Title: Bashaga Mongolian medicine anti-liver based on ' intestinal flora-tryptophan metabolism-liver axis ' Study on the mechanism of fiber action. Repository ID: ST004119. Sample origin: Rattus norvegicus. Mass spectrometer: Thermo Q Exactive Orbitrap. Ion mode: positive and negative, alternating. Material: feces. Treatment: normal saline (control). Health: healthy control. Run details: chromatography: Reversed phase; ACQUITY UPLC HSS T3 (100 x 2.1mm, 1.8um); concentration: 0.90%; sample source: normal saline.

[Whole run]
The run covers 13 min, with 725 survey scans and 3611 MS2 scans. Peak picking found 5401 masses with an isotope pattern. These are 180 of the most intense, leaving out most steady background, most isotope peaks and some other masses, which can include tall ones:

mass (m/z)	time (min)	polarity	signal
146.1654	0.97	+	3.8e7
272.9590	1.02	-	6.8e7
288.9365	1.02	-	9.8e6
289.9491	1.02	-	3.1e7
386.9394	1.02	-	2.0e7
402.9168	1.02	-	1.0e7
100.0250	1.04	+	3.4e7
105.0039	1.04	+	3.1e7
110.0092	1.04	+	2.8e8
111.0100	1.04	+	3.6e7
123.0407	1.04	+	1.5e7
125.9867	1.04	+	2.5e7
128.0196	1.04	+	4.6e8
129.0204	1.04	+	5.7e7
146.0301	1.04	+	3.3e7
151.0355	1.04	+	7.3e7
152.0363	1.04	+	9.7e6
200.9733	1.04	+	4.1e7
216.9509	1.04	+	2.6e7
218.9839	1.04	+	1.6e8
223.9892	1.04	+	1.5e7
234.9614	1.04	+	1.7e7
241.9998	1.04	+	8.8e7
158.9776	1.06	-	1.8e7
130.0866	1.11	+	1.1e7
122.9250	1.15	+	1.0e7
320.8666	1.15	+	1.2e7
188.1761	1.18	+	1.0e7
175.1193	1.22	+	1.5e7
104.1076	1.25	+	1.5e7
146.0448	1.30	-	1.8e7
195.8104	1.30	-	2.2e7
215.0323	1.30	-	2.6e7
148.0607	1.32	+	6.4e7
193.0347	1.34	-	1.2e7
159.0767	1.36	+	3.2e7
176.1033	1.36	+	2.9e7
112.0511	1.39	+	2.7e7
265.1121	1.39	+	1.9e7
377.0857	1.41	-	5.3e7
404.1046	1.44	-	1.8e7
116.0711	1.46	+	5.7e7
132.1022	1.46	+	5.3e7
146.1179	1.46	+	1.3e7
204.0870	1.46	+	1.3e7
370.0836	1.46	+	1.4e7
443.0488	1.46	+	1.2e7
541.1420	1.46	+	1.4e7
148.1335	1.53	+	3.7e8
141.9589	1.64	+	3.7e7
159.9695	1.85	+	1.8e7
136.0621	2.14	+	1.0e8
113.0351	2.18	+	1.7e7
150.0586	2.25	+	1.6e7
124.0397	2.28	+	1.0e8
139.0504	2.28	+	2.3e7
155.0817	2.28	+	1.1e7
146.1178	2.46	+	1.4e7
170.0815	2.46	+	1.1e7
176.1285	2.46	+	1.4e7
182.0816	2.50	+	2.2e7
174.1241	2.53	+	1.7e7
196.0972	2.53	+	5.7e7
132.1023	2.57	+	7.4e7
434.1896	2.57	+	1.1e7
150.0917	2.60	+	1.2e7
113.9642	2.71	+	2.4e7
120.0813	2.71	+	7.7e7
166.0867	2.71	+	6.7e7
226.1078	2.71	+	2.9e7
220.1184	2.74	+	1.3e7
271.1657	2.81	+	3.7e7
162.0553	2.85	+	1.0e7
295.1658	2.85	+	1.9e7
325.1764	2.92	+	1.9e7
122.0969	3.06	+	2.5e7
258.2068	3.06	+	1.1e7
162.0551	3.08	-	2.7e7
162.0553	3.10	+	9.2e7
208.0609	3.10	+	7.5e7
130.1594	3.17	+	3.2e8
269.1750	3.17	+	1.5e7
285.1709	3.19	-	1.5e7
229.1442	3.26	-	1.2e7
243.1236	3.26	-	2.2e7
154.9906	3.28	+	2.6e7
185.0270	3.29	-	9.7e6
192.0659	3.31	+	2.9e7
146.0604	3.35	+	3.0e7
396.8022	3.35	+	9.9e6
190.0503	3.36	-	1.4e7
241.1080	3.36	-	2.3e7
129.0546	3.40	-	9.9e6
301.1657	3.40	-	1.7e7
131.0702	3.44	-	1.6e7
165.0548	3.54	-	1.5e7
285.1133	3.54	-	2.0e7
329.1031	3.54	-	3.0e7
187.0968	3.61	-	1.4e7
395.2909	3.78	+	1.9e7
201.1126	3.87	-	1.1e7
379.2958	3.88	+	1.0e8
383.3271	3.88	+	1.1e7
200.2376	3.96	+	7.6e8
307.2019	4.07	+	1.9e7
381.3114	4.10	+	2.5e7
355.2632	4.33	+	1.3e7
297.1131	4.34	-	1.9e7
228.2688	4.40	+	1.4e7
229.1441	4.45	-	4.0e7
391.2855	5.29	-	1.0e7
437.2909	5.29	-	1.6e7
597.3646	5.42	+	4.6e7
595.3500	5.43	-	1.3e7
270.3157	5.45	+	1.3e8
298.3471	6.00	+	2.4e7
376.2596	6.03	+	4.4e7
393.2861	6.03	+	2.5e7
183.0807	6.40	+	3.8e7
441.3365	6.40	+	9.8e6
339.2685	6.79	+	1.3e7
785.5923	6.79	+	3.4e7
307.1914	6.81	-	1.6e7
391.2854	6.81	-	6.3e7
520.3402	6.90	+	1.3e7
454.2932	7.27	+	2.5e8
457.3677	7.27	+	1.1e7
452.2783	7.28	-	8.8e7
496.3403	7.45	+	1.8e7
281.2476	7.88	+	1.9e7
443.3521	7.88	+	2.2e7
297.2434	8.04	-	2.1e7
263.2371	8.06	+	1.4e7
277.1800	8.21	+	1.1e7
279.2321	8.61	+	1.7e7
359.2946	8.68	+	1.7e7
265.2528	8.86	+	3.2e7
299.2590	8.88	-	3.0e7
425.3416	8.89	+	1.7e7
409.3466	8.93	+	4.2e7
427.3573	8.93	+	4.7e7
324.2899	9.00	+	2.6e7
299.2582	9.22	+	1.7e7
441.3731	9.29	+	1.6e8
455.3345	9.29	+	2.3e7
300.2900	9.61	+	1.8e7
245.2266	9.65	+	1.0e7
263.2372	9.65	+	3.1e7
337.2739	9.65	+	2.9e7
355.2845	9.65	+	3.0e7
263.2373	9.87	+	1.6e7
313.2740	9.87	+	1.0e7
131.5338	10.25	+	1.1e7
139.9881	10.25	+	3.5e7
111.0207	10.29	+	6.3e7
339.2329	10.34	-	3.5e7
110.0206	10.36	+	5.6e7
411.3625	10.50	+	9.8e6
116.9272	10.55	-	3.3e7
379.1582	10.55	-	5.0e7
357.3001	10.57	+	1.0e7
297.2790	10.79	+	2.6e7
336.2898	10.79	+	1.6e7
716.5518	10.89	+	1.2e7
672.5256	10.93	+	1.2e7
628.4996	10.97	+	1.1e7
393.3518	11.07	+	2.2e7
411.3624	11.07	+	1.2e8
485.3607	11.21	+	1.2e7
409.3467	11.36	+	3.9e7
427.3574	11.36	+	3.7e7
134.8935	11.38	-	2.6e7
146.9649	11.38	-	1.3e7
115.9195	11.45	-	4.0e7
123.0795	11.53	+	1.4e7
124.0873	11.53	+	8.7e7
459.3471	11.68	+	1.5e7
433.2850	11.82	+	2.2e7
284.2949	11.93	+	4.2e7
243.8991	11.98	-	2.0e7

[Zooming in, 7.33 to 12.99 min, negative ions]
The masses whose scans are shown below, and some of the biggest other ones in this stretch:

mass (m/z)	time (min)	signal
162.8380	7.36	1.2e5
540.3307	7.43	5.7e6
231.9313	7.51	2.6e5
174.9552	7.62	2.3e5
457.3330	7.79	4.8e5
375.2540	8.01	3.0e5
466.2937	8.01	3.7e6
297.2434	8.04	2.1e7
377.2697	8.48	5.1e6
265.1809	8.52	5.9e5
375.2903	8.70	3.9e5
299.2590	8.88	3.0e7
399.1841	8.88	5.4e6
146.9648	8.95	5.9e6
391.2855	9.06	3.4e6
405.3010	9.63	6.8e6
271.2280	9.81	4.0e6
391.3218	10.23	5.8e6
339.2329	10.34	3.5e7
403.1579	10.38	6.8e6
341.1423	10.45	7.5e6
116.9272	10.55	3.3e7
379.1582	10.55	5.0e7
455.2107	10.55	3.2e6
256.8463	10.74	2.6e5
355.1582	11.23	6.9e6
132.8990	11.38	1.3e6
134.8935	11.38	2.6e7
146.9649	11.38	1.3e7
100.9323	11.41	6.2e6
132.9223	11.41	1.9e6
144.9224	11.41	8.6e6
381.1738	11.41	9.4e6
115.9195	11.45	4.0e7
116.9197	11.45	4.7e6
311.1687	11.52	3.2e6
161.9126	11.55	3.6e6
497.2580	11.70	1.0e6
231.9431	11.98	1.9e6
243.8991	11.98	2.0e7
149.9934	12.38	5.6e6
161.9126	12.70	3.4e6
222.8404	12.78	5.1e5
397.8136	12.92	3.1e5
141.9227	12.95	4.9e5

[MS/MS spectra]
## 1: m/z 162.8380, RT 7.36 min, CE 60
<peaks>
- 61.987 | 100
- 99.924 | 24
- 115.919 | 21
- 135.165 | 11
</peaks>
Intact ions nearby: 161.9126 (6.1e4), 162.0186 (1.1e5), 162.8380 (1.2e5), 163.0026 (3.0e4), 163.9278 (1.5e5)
Reads as inorganic or metal-containing ion. (p = 0.65)

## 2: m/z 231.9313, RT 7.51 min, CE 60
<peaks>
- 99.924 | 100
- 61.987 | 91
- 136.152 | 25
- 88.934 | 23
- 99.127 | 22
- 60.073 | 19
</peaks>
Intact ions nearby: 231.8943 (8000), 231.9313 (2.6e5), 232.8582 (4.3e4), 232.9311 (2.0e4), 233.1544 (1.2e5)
Reads as inorganic or metal-containing ion. (p = 0.65)

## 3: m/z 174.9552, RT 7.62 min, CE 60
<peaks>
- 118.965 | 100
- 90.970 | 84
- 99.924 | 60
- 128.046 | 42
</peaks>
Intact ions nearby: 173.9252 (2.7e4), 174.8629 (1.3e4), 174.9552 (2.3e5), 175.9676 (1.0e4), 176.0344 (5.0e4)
Reads as inorganic or metal-containing ion. (p = 0.80)

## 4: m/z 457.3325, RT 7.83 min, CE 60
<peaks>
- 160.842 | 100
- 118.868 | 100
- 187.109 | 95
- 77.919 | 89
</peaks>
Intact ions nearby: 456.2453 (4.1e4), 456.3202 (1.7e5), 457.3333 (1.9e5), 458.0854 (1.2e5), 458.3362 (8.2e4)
Best ion formula, uncertain: C29H45O4-. Some main peaks are unassigned, so the spectrum may be mixed.

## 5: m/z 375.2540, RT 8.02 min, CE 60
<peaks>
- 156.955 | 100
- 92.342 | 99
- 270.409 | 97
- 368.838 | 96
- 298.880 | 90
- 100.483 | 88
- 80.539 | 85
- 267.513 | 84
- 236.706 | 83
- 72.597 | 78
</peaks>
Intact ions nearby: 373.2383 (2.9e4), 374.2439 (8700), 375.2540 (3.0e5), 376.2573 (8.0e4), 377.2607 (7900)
Best ion formula, uncertain: C23H35O4-. Some main peaks are unassigned, so the spectrum may be mixed.

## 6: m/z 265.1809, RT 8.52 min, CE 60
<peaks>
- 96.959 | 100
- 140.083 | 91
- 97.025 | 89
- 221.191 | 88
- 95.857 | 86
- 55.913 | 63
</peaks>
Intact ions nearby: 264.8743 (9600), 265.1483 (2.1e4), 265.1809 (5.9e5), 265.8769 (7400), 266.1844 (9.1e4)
Best ion formula, uncertain: C16H25O3-. Some main peaks are unassigned, so the spectrum may be mixed.

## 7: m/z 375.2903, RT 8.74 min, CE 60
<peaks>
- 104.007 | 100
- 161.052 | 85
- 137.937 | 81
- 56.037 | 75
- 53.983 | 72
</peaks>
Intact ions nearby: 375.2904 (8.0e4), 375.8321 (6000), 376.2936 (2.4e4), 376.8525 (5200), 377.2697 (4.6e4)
Best ion formula, uncertain: C24H39O3-. This ion alone may not settle the call. Some main peaks are unassigned, so the spectrum may be mixed.

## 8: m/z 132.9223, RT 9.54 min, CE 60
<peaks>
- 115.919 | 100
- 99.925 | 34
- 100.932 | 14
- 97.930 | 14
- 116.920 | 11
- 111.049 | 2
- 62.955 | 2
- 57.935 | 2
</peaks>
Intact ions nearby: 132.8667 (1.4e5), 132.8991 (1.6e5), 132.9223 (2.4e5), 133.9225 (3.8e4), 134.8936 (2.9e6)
Reads as inorganic or metal-containing ion. (p = 0.80) The spectrum may be mixed.

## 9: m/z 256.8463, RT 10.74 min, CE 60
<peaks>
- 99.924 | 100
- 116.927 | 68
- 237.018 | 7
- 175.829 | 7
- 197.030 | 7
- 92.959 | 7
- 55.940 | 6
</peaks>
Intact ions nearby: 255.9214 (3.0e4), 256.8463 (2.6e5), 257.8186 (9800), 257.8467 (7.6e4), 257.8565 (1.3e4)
Reads as inorganic or metal-containing ion. (p = 0.65)

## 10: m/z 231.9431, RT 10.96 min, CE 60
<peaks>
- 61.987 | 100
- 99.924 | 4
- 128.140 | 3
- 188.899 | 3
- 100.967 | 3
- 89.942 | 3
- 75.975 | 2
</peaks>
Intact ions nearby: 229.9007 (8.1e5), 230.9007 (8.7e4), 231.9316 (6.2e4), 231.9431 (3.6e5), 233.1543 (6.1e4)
Reads as inorganic or metal-containing ion. (p = 0.65)

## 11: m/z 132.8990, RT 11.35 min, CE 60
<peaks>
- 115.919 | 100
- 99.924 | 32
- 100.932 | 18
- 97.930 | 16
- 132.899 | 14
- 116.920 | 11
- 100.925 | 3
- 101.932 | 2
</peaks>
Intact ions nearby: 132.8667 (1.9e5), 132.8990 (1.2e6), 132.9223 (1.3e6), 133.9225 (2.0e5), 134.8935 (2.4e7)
Reads as inorganic or metal-containing ion. (p = 0.80) The spectrum may be mixed.

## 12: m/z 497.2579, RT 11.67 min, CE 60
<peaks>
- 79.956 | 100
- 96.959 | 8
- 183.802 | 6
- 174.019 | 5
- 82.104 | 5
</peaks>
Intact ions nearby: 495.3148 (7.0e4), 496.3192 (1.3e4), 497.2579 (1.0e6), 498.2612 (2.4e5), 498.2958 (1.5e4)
Best ion formula, uncertain: C26H41O7S-.

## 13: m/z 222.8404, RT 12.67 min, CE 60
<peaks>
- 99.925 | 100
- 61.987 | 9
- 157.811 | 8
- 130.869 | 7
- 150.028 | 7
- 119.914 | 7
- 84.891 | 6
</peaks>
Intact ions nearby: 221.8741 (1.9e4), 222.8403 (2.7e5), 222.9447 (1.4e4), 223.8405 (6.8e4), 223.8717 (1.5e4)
Reads as inorganic or metal-containing ion. (p = 0.65)

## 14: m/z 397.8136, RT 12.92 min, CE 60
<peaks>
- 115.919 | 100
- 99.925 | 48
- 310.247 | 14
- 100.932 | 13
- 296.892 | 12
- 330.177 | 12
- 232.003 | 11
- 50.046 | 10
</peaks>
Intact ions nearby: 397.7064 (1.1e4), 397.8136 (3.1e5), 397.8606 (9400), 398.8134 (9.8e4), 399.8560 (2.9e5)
Reads as inorganic or metal-containing ion. (p = 0.80)

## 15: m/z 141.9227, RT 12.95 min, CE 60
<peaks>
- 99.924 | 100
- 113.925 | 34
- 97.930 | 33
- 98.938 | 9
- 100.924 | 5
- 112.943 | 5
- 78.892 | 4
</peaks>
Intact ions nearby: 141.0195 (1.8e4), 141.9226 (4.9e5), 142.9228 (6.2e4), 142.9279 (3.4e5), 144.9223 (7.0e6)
Reads as inorganic or metal-containing ion. (p = 0.80)

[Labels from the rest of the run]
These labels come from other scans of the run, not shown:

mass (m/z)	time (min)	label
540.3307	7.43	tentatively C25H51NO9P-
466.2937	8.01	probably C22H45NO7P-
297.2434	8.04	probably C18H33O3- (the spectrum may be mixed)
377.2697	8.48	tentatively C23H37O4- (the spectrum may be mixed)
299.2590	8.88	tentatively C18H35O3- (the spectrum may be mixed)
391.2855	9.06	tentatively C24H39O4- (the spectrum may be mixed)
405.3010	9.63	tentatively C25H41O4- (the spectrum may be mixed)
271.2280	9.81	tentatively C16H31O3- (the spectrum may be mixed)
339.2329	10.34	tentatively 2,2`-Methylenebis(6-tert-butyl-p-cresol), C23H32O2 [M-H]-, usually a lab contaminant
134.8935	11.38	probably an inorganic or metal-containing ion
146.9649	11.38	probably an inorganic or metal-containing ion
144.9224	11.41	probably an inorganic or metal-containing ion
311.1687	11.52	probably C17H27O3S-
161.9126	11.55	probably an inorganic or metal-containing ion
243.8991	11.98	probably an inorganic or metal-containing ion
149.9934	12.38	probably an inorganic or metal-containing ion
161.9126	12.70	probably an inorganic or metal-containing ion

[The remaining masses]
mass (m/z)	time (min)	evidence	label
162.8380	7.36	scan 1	probably an inorganic or metal-containing ion
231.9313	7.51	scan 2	probably an inorganic or metal-containing ion
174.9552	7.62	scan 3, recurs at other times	probably an inorganic or metal-containing ion (perhaps background, or a peak's tail)
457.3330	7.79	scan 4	tentatively C29H45O4- (the spectrum may be mixed)
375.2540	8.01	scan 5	tentatively C23H35O4- (the spectrum may be mixed)
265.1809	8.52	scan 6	tentatively C16H25O3- (the spectrum may be mixed)
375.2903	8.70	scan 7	tentatively C24H39O3- (the spectrum may be mixed)
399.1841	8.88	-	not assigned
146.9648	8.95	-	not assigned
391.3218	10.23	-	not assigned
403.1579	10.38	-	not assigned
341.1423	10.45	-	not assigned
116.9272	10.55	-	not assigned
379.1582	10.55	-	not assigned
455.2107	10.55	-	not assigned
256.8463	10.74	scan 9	probably an inorganic or metal-containing ion
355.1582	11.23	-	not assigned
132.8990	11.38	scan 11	probably an inorganic or metal-containing ion
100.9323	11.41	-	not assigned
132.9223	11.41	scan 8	probably an inorganic or metal-containing ion
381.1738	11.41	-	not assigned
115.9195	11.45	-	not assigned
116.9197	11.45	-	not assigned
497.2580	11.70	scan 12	tentatively C26H41O7S-
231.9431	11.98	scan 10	probably an inorganic or metal-containing ion
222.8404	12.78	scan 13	probably an inorganic or metal-containing ion
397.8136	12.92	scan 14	probably an inorganic or metal-containing ion
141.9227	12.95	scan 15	probably an inorganic or metal-containing ion